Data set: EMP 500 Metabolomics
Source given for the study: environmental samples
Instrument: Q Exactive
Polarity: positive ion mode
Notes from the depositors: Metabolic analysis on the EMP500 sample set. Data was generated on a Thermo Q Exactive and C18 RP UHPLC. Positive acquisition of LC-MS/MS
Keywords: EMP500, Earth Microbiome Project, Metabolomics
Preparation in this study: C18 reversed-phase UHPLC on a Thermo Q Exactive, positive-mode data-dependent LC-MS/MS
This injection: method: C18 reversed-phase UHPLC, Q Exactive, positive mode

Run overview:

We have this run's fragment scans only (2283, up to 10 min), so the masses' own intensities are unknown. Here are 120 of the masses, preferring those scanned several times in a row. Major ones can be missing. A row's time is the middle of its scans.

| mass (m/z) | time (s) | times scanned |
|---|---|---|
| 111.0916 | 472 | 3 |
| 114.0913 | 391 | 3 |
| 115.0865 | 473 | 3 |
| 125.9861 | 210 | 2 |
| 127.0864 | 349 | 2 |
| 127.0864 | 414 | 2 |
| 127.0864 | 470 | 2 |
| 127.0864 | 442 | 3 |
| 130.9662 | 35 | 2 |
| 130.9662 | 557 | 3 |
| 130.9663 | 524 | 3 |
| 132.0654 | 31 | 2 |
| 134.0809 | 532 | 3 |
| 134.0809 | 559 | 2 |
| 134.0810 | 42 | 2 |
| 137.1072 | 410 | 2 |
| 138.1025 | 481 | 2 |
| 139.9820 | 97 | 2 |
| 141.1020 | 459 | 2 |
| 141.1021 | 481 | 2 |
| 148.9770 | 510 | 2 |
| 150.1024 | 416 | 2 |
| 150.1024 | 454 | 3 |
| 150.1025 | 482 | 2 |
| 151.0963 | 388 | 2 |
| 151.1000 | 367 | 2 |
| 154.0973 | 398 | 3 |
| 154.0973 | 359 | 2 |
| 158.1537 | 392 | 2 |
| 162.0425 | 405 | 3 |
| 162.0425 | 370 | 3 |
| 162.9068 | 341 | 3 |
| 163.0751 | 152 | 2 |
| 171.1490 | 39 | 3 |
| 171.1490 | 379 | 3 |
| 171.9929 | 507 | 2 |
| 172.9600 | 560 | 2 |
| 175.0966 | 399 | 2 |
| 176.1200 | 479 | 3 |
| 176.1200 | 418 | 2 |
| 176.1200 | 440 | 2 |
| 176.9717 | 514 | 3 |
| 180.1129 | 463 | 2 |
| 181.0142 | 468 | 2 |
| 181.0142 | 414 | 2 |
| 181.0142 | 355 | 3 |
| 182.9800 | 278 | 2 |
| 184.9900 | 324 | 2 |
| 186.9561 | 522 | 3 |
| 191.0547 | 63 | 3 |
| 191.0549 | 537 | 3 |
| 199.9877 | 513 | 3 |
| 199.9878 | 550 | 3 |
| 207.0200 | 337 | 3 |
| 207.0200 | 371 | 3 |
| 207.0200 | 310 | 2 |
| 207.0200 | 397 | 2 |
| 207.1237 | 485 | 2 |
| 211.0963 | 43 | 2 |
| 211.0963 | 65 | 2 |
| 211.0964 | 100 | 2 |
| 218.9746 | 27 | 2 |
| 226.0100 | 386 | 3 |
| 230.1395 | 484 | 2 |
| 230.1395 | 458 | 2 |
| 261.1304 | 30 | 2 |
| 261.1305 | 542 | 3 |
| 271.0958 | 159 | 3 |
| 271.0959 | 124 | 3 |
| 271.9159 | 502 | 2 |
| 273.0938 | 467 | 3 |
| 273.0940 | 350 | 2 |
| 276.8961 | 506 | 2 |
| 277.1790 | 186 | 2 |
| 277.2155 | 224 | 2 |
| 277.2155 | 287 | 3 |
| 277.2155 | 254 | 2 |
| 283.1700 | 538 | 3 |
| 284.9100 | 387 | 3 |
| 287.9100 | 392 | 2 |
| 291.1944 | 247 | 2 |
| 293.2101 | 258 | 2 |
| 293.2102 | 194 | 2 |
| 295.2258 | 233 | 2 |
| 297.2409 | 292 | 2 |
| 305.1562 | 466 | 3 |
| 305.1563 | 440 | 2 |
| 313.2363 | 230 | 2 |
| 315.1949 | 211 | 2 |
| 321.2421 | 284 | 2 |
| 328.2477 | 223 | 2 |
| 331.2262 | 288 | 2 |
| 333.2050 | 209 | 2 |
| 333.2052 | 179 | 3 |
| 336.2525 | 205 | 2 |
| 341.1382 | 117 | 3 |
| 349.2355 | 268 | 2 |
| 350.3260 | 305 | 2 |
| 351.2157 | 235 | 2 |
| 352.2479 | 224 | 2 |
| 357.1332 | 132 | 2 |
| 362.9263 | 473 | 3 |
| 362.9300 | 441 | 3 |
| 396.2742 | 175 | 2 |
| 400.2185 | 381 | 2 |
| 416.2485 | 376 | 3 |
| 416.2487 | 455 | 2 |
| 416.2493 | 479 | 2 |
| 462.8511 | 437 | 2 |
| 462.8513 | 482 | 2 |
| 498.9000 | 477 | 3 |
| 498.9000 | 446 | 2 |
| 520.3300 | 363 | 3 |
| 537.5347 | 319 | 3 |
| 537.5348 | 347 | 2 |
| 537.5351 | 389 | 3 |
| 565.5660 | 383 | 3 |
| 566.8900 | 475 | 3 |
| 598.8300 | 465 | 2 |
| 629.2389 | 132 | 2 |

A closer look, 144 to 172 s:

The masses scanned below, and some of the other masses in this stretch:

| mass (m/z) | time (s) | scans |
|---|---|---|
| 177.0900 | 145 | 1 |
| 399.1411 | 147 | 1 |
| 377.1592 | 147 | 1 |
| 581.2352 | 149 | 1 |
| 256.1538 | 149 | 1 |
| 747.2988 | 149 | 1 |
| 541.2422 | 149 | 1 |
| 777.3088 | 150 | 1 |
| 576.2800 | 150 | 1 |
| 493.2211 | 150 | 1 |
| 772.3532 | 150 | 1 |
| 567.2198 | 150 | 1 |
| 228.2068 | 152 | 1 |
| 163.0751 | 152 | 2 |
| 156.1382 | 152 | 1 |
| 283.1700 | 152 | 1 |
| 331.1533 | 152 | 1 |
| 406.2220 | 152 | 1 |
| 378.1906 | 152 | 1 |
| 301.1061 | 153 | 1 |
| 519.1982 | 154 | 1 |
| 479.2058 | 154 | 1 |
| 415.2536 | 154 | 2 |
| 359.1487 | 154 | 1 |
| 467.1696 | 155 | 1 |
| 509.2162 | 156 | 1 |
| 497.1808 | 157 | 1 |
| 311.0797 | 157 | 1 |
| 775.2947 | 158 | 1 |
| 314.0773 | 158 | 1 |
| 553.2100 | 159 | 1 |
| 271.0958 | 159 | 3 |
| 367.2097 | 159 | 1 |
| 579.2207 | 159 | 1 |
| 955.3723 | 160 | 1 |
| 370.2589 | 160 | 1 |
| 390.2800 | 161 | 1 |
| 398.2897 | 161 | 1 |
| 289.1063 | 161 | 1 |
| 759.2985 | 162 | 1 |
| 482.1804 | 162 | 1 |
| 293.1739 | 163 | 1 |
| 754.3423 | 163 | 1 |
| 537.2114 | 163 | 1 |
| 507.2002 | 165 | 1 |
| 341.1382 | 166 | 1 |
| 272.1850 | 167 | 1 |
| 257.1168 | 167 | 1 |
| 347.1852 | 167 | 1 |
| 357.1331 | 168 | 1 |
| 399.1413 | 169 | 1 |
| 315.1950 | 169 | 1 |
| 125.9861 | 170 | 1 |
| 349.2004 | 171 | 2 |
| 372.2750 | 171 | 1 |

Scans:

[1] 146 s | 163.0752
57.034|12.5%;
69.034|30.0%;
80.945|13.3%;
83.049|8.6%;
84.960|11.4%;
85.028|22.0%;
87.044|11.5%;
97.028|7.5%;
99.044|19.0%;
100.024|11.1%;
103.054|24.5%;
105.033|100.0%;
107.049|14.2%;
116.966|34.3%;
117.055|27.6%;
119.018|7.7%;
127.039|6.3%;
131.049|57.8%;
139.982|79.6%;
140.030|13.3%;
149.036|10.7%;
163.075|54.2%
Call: Ion formula C10H11O2+; adduct and structure open. Estimated probability 1.00.
Peaks:
  57.034 C3H5O+
  69.034 C4H5O+
  83.049 C5H7O+
  85.028 C4H5O2+
  87.044 C4H7O2+
  97.028 C5H5O2+
  99.044 C5H7O2+
  103.054 C8H7+
  105.033 C7H5O+
  107.049 C7H7O+
  131.049 C9H7O+
  163.075 C10H11O2+ precursor

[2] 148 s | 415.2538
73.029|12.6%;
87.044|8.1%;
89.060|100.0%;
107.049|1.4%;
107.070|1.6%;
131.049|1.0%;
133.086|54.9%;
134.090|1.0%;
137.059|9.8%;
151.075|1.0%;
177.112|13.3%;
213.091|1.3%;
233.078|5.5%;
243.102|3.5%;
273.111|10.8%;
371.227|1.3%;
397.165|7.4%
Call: [M+H]+ of C18H38O10; best candidate, uncertain: Nonaethylene glycol, OCCOCCOCCOCCOCCOCCOCCOCCOCCO. Estimated probability 0.64.
Peaks:
  73.029 C3H5O2+
  87.044 C4H7O2+
  89.060 C4H9O2+
  133.086 C6H13O3+
  137.059 C8H9O2+
  177.112 C8H17O4+
Candidates for C18H38O10 [M+H]+, with the chance of each:
  Nonaethylene glycol, OCCOCCOCCOCCOCCOCCOCCOCCOCCO 0.64
  not listed 0.36

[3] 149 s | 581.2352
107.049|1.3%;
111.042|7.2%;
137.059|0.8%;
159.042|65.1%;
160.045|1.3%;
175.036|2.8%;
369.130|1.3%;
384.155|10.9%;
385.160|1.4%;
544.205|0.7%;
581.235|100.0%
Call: [M+Na]+ of C30H38O10; best candidate, uncertain: COc1cc(CC(CO)C(CO)Cc2ccc(OC(CO)C(O)c3ccc(O)c(OC)c3)c(OC)c2)ccc1O. Estimated probability 0.52.
Peaks:
  111.042 C4H8NaO2+
  159.042 C8H8NaO2+
  175.036 C8H8NaO3+
  384.155 C20H25NaO6+•
  581.235 C30H38NaO10+ precursor
Candidates for C30H38O10 [M+Na]+, with the chance of each:
  COc1cc(CC(CO)C(CO)Cc2ccc(OC(CO)C(O)c3ccc(O)c(OC)c3)c(OC)c2)ccc1O 0.52
  not listed 0.48

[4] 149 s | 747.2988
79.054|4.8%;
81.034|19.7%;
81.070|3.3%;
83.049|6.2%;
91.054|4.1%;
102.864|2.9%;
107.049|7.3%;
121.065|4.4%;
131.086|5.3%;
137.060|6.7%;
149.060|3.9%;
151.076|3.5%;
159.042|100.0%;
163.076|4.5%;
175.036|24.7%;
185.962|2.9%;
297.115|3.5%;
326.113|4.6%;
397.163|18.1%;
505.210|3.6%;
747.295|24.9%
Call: Small ions: 131.086 C10H11+, 107.049 C7H7O+, 83.049 C5H7O+, 81.034 C5H5O+.

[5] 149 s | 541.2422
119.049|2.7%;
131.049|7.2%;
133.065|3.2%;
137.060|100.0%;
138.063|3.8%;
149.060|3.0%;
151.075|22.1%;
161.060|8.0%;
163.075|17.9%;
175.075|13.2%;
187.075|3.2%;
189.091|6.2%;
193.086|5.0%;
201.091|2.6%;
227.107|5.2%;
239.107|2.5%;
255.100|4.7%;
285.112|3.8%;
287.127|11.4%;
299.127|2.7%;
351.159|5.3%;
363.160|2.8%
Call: Likely formula C30H36O9 ([M+H]+, ion C30H37O9+). Estimated probability 0.95.
Peaks:
  131.049 C9H7O+
  137.060 C8H9O2+
  151.075 C9H11O2+
  161.060 C10H9O2+
  163.075 C10H11O2+
  175.075 C11H11O2+
  189.091 C12H13O2+
  193.086 C11H13O3+
  227.107 C15H15O2+
  287.127 C17H19O4+
  351.159 C22H23O4+

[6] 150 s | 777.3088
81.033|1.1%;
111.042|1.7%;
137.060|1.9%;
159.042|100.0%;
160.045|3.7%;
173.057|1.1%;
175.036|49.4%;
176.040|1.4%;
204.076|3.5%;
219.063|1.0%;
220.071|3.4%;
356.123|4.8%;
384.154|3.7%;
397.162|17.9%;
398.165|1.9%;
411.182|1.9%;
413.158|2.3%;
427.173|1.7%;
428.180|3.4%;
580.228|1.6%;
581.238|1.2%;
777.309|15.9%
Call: Likely formula C40H50O14 ([M+Na]+, ion C40H50NaO14+). Another ion of the same compound would help confirm this. Estimated probability 0.71.
Peaks:
  159.042 C8H8NaO2+
  175.036 C8H8NaO3+
  397.162 C21H26NaO6+
  777.309 C40H50NaO14+ precursor

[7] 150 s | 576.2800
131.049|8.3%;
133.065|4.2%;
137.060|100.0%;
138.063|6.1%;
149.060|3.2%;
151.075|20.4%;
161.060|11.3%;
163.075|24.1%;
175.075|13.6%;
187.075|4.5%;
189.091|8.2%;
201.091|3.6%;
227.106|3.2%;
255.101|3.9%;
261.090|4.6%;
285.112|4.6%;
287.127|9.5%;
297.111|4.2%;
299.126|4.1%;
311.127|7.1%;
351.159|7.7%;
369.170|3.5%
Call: Appears at about the same time as scan 3, and the two masses fit one molecule, C30H38O10, as [M+Na]+ there and [M+NH4]+ here. Tentatively COc1cc(CC(CO)C(CO)Cc2ccc(OC(CO)C(O)c3ccc(O)c(OC)c3)c(OC)c2)ccc1O or a related isomer (C30H38O10, [M+NH4]+). Estimated probability 0.52.
Peaks:
  131.049 C9H7O+
  133.065 C9H9O+
  137.060 C8H9O2+
  151.075 C9H11O2+
  161.060 C10H9O2+
  163.075 C10H11O2+
  175.075 C11H11O2+
  187.075 C12H11O2+
  189.091 C12H13O2+
  261.090 C18H13O2+
  285.112 C17H17O4+
  287.127 C17H19O4+
  297.111 C18H17O4+
  311.127 C19H19O4+
  351.159 C22H23O4+
Candidates for C30H38O10 [M+NH4]+, with the chance of each:
  COc1cc(CC(CO)C(CO)Cc2ccc(OC(CO)C(O)c3ccc(O)c(OC)c3)c(OC)c2)ccc1O 0.33
  not listed 0.67

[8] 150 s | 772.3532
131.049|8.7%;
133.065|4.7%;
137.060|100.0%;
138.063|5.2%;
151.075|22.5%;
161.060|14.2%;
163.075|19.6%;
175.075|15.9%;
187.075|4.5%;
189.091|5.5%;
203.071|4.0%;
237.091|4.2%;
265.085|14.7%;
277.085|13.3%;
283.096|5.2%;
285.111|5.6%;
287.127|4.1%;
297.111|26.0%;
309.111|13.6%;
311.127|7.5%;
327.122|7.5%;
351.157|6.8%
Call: Appears at about the same time as scan 6, and the two masses fit one molecule, C40H50O14, as [M+Na]+ there and [M+NH4]+ here. So this ion is probably C40H54NO14+.
Peaks:
  131.049 C9H7O+
  133.065 C9H9O+
  137.060 C8H9O2+
  151.075 C9H11O2+
  161.060 C10H9O2+
  163.075 C10H11O2+
  175.075 C11H11O2+
  187.075 C12H11O2+
  189.091 C12H13O2+
  237.091 C16H13O2+
  265.085 C17H13O3+
  277.085 C18H13O3+
  283.096 C17H15O4+
  287.127 C17H19O4+
  297.111 C18H17O4+
  309.111 C19H17O4+
  311.127 C19H19O4+
  327.122 C19H19O5+
Candidates for C40H50O14 [M+NH4]+, with the chance of each:
  COc1cc(C(O)C(CO)Oc2ccc(CC(CO)C(CO)Cc3ccc(OC(CO)C(O)c4ccc(O)c(OC)c4)c(OC)c3)cc2OC)ccc1O 0.13
  not listed 0.87

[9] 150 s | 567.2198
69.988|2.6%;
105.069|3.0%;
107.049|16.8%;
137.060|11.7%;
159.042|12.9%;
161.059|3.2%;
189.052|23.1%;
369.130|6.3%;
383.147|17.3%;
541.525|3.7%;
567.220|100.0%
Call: Ranked ion formulas (unconfirmed): C29H36NaO10+ 0.11. Small ions: 137.060 C8H9O2+, 107.049 C7H7O+, 105.069 C8H9+.

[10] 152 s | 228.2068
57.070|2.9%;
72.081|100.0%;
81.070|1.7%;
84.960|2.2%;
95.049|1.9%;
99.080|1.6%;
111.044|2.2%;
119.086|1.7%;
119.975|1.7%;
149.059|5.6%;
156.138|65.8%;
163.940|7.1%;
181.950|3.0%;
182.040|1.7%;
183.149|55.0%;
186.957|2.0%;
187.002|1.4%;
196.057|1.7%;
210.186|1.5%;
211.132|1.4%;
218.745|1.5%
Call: Ion formula C12H26N3O+; adduct and structure open. Estimated probability 0.92.
Peaks:
  72.081 C4H10N+
  156.138 C9H18NO+
  183.149 C10H19N2O+

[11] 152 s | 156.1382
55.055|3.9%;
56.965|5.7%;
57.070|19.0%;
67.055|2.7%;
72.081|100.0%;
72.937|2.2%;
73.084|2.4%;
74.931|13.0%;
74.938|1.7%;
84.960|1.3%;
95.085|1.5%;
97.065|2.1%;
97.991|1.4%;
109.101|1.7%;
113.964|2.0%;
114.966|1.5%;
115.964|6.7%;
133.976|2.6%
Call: Ion formula C9H18NO+; adduct and structure open. Estimated probability 1.00.
Peaks:
  57.070 C4H9+
  72.081 C4H10N+

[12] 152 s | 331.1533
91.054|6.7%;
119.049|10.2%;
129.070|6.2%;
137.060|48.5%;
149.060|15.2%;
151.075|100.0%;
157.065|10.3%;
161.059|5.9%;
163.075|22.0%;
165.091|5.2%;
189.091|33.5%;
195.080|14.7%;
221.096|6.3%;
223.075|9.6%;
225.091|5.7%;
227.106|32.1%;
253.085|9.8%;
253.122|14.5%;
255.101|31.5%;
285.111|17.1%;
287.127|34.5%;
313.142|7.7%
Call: Ion formula C19H23O5+; adduct and structure open. Estimated probability 1.00.
Peaks:
  91.054 C7H7+
  119.049 C8H7O+
  129.070 C10H9+
  137.060 C8H9O2+
  149.060 C9H9O2+
  151.075 C9H11O2+
  157.065 C11H9O+
  161.059 C10H9O2+
  163.075 C10H11O2+
  165.091 C10H13O2+
  189.091 C12H13O2+
  195.080 C14H11O+
  221.096 C16H13O+
  225.091 C15H13O2+
  227.106 C15H15O2+
  253.085 C16H13O3+
  253.122 C17H17O2+
  255.101 C16H15O3+
  285.111 C17H17O4+
  287.127 C17H19O4+

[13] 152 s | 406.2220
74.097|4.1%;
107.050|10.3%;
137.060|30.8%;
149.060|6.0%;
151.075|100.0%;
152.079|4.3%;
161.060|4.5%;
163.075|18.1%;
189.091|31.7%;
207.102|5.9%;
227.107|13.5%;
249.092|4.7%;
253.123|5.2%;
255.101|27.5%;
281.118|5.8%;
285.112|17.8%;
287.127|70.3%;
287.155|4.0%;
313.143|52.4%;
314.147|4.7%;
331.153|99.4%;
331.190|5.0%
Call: Ion formula probably C22H32NO6+. Estimated probability 0.75.
Peaks:
  74.097 C4H12N+
  107.050 C7H7O+
  137.060 C8H9O2+
  149.060 C9H9O2+
  151.075 C9H11O2+
  161.060 C10H9O2+
  163.075 C10H11O2+
  189.091 C12H13O2+
  207.102 C12H15O3+
  227.107 C15H15O2+
  287.127 C17H19O4+
  313.143 C19H21O4+
  331.153 C19H23O5+
  331.190 C20H27O4+

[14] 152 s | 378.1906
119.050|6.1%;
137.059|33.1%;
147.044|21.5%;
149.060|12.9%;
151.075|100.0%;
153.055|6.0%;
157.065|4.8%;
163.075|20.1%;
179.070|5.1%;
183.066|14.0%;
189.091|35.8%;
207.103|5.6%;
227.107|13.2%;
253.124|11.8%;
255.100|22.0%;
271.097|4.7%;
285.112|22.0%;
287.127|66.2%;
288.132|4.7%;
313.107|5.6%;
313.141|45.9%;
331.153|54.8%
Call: Tentatively Dihydrodehydrodiconiferyl alcohol, COc1cc(C2Oc3c(OC)cc(CCCO)cc3C2CO)ccc1O or a related isomer (C20H24O6, [M+NH4]+). Estimated probability 0.61.
Peaks:
  119.050 C8H7O+
  137.059 C8H9O2+
  147.044 C9H7O2+
  149.060 C9H9O2+
  151.075 C9H11O2+
  153.055 C8H9O3+
  157.065 C11H9O+
  163.075 C10H11O2+
  179.070 C10H11O3+
  183.066 C9H11O4+
  189.091 C12H13O2+
  227.107 C15H15O2+
  285.112 C17H17O4+
  287.127 C17H19O4+
  331.153 C19H23O5+
Candidates for C20H24O6 [M+NH4]+, with the chance of each:
  Dihydrodehydrodiconiferyl alcohol, COc1cc(C2Oc3c(OC)cc(CCCO)cc3C2CO)ccc1O 0.35
  COc1cc(C2Oc3c(OC)cc(C(O)C(C)O)cc3C2C)ccc1O 0.06
  not listed 0.59

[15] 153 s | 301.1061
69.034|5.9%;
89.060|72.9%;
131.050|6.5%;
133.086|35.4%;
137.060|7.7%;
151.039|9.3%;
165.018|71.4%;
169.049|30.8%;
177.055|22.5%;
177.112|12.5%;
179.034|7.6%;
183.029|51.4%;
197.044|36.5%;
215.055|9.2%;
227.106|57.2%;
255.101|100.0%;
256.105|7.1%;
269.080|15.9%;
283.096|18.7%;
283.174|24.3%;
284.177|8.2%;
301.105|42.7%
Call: Likely formula C17H16O5 ([M+H]+, ion C17H17O5+). Estimated probability 0.99.
Peaks:
  69.034 C4H5O+
  131.050 C9H7O+
  137.060 C8H9O2+
  151.039 C8H7O3+
  165.018 C8H5O4+
  169.049 C8H9O4+
  177.055 C10H9O3+
  179.034 C9H7O4+
  183.029 C8H7O5+
  197.044 C9H9O5+
  227.106 C15H15O2+
  255.101 C16H15O3+
  269.080 C16H13O4+
  283.096 C17H15O4+
  301.105 C17H17O5+ precursor

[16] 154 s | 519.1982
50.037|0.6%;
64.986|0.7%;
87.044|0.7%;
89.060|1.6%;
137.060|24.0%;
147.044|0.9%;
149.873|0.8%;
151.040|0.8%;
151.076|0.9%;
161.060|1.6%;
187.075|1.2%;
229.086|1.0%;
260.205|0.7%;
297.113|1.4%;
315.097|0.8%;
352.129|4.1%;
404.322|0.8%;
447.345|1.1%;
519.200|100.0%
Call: Ion formula probably C28H32NaO8+. Estimated probability 0.61.
Peaks:
  137.060 C8H9O2+
  161.060 C10H9O2+
  187.075 C12H11O2+
  229.086 C14H13O3+
  352.129 C19H21NaO5+•
  519.200 C28H32NaO8+ precursor

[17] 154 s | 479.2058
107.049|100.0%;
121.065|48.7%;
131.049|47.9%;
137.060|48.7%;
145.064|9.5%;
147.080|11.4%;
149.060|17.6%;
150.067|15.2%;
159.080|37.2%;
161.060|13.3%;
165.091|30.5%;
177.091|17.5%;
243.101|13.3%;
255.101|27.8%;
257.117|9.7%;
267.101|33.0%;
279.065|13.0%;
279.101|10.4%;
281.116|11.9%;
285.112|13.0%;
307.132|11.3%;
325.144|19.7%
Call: Ranked ion formulas (unconfirmed): C28H31O7+ 0.80. If C28H31O7+: fragments: 325.144 C20H21O4+, 307.132 C20H19O3+, 285.112 C17H17O4+, 281.116 C18H17O3+, 279.101 C18H15O3+, 279.065 C17H11O4+, 267.101 C17H15O3+, 257.117 C16H17O3+, 255.101 C16H15O3+, 243.101 C15H15O3+, 177.091 C11H13O2+, 165.091 C10H13O2+, 161.060 C10H9O2+, 159.080 C11H11O+, 149.060 C9H9O2+, 147.080 C10H11O+, 145.064 C10H9O+, 137.060 C8H9O2+, 131.049 C9H7O+, 121.065 C8H9O+, 107.049 C7H7O+.

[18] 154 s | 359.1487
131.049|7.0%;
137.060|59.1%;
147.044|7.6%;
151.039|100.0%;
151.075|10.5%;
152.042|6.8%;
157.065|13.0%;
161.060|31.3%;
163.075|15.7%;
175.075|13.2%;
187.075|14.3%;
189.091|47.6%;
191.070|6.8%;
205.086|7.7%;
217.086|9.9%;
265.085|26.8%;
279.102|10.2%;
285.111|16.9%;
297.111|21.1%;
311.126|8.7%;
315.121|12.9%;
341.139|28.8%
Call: Likely formula C20H22O6 ([M+H]+, ion C20H23O6+). Estimated probability 0.91.
Peaks:
  131.049 C9H7O+
  137.060 C8H9O2+
  147.044 C9H7O2+
  151.039 C8H7O3+
  151.075 C9H11O2+
  157.065 C11H9O+
  161.060 C10H9O2+
  163.075 C10H11O2+
  175.075 C11H11O2+
  187.075 C12H11O2+
  189.091 C12H13O2+
  191.070 C11H11O3+
  205.086 C12H13O3+
  217.086 C13H13O3+
  265.085 C17H13O3+
  279.102 C18H15O3+
  285.111 C17H17O4+
  297.111 C18H17O4+
  341.139 C20H21O5+
Candidates for C20H22O6 [M+H]+, with the chance of each:
  COc1cc(C(=O)C2COC(c3ccc(O)c(OC)c3)C2C)ccc1O 0.04
  COc1cc(CC2COCC2C(=O)c2ccc(O)c(OC)c2)ccc1O 0.04
  pinoresinol, COc1cc(C2OCC3C(c4ccc(O)c(OC)c4)OCC23)ccc1O 0.03
  not listed 0.89

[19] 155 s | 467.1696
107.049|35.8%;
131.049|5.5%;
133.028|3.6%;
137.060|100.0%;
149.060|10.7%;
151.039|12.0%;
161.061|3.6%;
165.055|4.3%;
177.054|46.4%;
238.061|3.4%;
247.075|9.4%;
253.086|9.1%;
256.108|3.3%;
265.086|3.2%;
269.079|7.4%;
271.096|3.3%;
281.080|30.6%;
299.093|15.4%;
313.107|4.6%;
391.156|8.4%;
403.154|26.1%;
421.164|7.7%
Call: Ion formula C26H27O8+; adduct and structure open. Estimated probability 0.97.
Peaks:
  107.049 C7H7O+
  131.049 C9H7O+
  137.060 C8H9O2+
  149.060 C9H9O2+
  151.039 C8H7O3+
  165.055 C9H9O3+
  177.054 C10H9O3+
  247.075 C17H11O2+
  253.086 C16H13O3+
  281.080 C17H13O4+
  313.107 C18H17O5+
  403.154 C25H23O5+
  421.164 C25H25O6+

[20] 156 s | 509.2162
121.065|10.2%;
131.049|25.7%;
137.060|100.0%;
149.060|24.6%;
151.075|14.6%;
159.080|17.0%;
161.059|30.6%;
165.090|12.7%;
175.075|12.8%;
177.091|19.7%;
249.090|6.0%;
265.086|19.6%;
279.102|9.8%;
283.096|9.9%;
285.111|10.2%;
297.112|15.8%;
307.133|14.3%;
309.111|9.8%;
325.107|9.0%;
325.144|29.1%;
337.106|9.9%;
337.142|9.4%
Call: Ion formula probably C29H33O8+. Estimated probability 0.82.
Peaks:
  121.065 C8H9O+
  131.049 C9H7O+
  137.060 C8H9O2+
  149.060 C9H9O2+
  151.075 C9H11O2+
  159.080 C11H11O+
  161.059 C10H9O2+
  165.090 C10H13O2+
  175.075 C11H11O2+
  177.091 C11H13O2+
  249.090 C17H13O2+
  265.086 C17H13O3+
  279.102 C18H15O3+
  283.096 C17H15O4+
  285.111 C17H17O4+
  297.112 C18H17O4+
  307.133 C20H19O3+
  309.111 C19H17O4+
  325.107 C19H17O5+
  325.144 C20H21O4+
  337.106 C20H17O5+

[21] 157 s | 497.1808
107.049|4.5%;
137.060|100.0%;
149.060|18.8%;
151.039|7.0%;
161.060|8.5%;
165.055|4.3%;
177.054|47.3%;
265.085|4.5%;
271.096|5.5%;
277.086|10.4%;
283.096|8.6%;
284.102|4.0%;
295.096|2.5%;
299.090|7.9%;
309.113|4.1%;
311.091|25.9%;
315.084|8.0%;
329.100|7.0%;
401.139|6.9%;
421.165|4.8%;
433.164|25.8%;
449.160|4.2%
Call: Likely formula C27H28O9 ([M+H]+, ion C27H29O9+). Estimated probability 0.89.
Peaks:
  107.049 C7H7O+
  137.060 C8H9O2+
  149.060 C9H9O2+
  151.039 C8H7O3+
  161.060 C10H9O2+
  165.055 C9H9O3+
  177.054 C10H9O3+
  265.085 C17H13O3+
  271.096 C16H15O4+
  277.086 C18H13O3+
  283.096 C17H15O4+
  299.090 C17H15O5+
  309.113 C19H17O4+
  311.091 C18H15O5+
  401.139 C25H21O5+
  421.165 C25H25O6+
  433.164 C26H25O6+
  449.160 C26H25O7+

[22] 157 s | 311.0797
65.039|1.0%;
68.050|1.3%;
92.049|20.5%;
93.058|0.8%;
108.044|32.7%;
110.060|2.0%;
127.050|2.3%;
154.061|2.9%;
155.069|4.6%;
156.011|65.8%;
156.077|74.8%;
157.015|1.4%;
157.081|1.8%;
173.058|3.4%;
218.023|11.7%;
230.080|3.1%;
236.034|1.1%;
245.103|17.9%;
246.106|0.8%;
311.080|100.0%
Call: Level 2: Sulfadimethoxine | C12H14N4O4S | [M+H]+ | COc1cc(NS(=O)(=O)c2ccc(N)cc2)nc(OC)n1 The spectrum does not separate it from Sulfadoxine (COc1ncnc(NS(=O)(=O)c2ccc(N)cc2)c1OC).
Peaks:
  65.039 C5H5+
  92.049 C6H6N+
  108.044 C6H6NO+
  110.060 C6H8NO+
  127.050 C5H7N2O2+
  154.061 C6H8N3O2+
  156.011 C6H6NO2S+
  156.077 C6H10N3O2+
  218.023 C6H8N3O4S+
  245.103 C12H13N4O2+
  311.080 C12H15N4O4S+ precursor

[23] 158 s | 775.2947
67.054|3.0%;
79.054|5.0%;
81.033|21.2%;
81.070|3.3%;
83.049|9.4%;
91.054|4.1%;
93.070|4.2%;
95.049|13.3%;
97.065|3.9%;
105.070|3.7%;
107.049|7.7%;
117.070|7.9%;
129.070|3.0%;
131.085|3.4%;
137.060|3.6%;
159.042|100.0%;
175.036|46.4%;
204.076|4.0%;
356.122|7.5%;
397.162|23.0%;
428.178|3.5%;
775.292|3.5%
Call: Small ions: 117.070 C9H9+, 107.049 C7H7O+, 95.049 C6H7O+, 83.049 C5H7O+, 81.033 C5H5O+, 79.054 C6H7+.

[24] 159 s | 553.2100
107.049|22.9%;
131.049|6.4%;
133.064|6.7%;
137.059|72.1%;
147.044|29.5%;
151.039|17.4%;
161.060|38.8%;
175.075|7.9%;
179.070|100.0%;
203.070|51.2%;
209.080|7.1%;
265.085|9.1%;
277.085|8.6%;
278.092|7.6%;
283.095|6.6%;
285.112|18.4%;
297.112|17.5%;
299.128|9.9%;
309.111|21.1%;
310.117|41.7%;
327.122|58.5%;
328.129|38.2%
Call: Ranked ion formulas (unconfirmed): C28H33N4O6S+ 0.14. Small ions: 107.049 C7H7O+.

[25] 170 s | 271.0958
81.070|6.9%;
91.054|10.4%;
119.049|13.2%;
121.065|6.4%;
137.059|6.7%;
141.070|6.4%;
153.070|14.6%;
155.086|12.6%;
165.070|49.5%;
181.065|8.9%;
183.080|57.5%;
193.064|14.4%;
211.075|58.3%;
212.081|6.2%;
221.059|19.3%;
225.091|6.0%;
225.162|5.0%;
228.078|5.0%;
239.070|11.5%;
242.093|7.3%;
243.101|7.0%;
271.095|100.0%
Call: Tentatively COc1cc(C=Cc2ccc(O)c(C=O)c2)ccc1O or a related isomer (C16H14O4, [M+H]+). Estimated probability 0.51.
Peaks:
  81.070 C6H9+
  91.054 C7H7+
  119.049 C8H7O+
  121.065 C8H9O+
  137.059 C8H9O2+
  141.070 C11H9+
  153.070 C12H9+
  155.086 C12H11+
  165.070 C13H9+
  181.065 C13H9O+
  183.080 C13H11O+
  211.075 C14H11O2+
  221.059 C15H9O2+
  225.091 C15H13O2+
  239.070 C15H11O3+
  242.093 C15H14O3+•
  243.101 C15H15O3+
  271.095 C16H15O4+ precursor
Candidates for C16H14O4 [M+H]+, with the chance of each:
  COc1cc(C=Cc2ccc(O)c(C=O)c2)ccc1O 0.12
  COc1cc(C=Cc2ccc(O)cc2)cc(C=O)c1O (in silico) 0.05
  not listed 0.83

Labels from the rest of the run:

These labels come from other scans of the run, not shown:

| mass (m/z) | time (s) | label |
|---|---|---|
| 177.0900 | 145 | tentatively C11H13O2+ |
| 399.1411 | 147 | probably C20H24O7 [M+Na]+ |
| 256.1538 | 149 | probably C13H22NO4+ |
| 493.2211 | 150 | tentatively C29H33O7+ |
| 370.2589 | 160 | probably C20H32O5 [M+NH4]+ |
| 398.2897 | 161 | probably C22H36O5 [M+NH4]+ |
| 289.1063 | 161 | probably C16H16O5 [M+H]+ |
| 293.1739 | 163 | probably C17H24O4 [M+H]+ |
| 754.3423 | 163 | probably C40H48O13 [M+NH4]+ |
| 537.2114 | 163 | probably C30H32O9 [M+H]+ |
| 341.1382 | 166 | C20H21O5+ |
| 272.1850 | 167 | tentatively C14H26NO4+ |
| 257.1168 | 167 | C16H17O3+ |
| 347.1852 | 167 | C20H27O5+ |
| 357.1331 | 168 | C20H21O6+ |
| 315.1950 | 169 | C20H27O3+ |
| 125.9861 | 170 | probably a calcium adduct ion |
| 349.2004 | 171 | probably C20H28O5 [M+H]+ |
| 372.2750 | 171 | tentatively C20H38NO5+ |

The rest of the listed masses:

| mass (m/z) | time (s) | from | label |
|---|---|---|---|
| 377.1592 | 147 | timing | probably [M+H]+ of the molecule that gives 399.1411 (C20H24O7) |
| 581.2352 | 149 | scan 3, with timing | probably [M+Na]+ of the molecule that gives 576.2800 (C30H38O10) |
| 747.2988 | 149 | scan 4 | unknown |
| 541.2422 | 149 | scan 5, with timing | probably [M+H-H2O]+ of the molecule that gives 576.2800 (C30H38O10) |
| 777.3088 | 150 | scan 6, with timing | probably [M+Na]+ of the molecule that gives 772.3532 (C40H50O14) |
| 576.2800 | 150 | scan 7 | tentatively COc1cc(CC(CO)C(CO)Cc2ccc(OC(CO)C(O)c3ccc(O)c(OC)c3)c(OC)c2)ccc1O or an isomer, C30H38O10 [M+NH4]+ |
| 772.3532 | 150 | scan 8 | probably C40H50O14 [M+NH4]+ |
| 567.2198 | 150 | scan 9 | unknown |
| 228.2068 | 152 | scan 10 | C12H26N3O+ |
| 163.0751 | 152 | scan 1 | C10H11O2+ |
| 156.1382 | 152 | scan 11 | C9H18NO+ |
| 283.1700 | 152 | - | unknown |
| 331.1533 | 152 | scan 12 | C19H23O5+ |
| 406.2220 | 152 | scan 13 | tentatively C22H32NO6+ |
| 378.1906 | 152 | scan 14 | tentatively Dihydrodehydrodiconiferyl alcohol or an isomer, C20H24O6 [M+NH4]+ |
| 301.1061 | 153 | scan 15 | probably C17H16O5 [M+H]+ |
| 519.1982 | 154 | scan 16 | tentatively C28H32NaO8+ |
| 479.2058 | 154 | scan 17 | unknown |
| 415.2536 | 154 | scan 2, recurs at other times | tentatively Nonaethylene glycol, C18H38O10 [M+H]+, usually a lab contaminant (perhaps background, or a peak's tail) |
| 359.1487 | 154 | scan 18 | probably C20H22O6 [M+H]+ |
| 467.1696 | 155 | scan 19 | C26H27O8+ |
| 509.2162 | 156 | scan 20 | tentatively C29H33O8+ |
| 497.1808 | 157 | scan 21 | probably C27H28O9 [M+H]+ |
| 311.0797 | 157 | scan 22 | putatively Sulfadimethoxine or an isomer, C12H14N4O4S [M+H]+, often an added standard |
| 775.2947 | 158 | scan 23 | unknown |
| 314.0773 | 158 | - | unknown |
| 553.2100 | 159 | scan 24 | unknown |
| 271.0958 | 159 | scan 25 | tentatively COc1cc(C=Cc2ccc(O)c(C=O)c2)ccc1O or an isomer, C16H14O4 [M+H]+ |
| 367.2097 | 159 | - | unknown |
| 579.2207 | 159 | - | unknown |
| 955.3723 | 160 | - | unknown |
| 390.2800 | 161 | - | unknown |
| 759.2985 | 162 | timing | probably [M+Na]+ of the molecule that gives 754.3423 (C40H48O13) |
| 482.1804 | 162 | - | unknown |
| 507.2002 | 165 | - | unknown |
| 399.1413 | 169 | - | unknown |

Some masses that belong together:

- At 147 s, 2 masses probably come from one molecule, C20H24O7: 399.1411 [M+Na]+ and 377.1592 [M+H]+.
- At 150 s, 3 masses probably come from one molecule, tentatively COc1cc(CC(CO)C(CO)Cc2ccc(OC(CO)C(O)c3ccc(O)c(OC)c3)c(OC)c2)ccc1O or an isomer (C30H38O10): 576.2800 [M+NH4]+, 581.2352 [M+Na]+ and 541.2422 [M+H-H2O]+.
- At 150 s, 2 masses probably come from one molecule, C40H50O14: 772.3532 [M+NH4]+ and 777.3088 [M+Na]+.
- At 163 s, 2 masses probably come from one molecule, C40H48O13: 754.3423 [M+NH4]+ and 759.2985 [M+Na]+.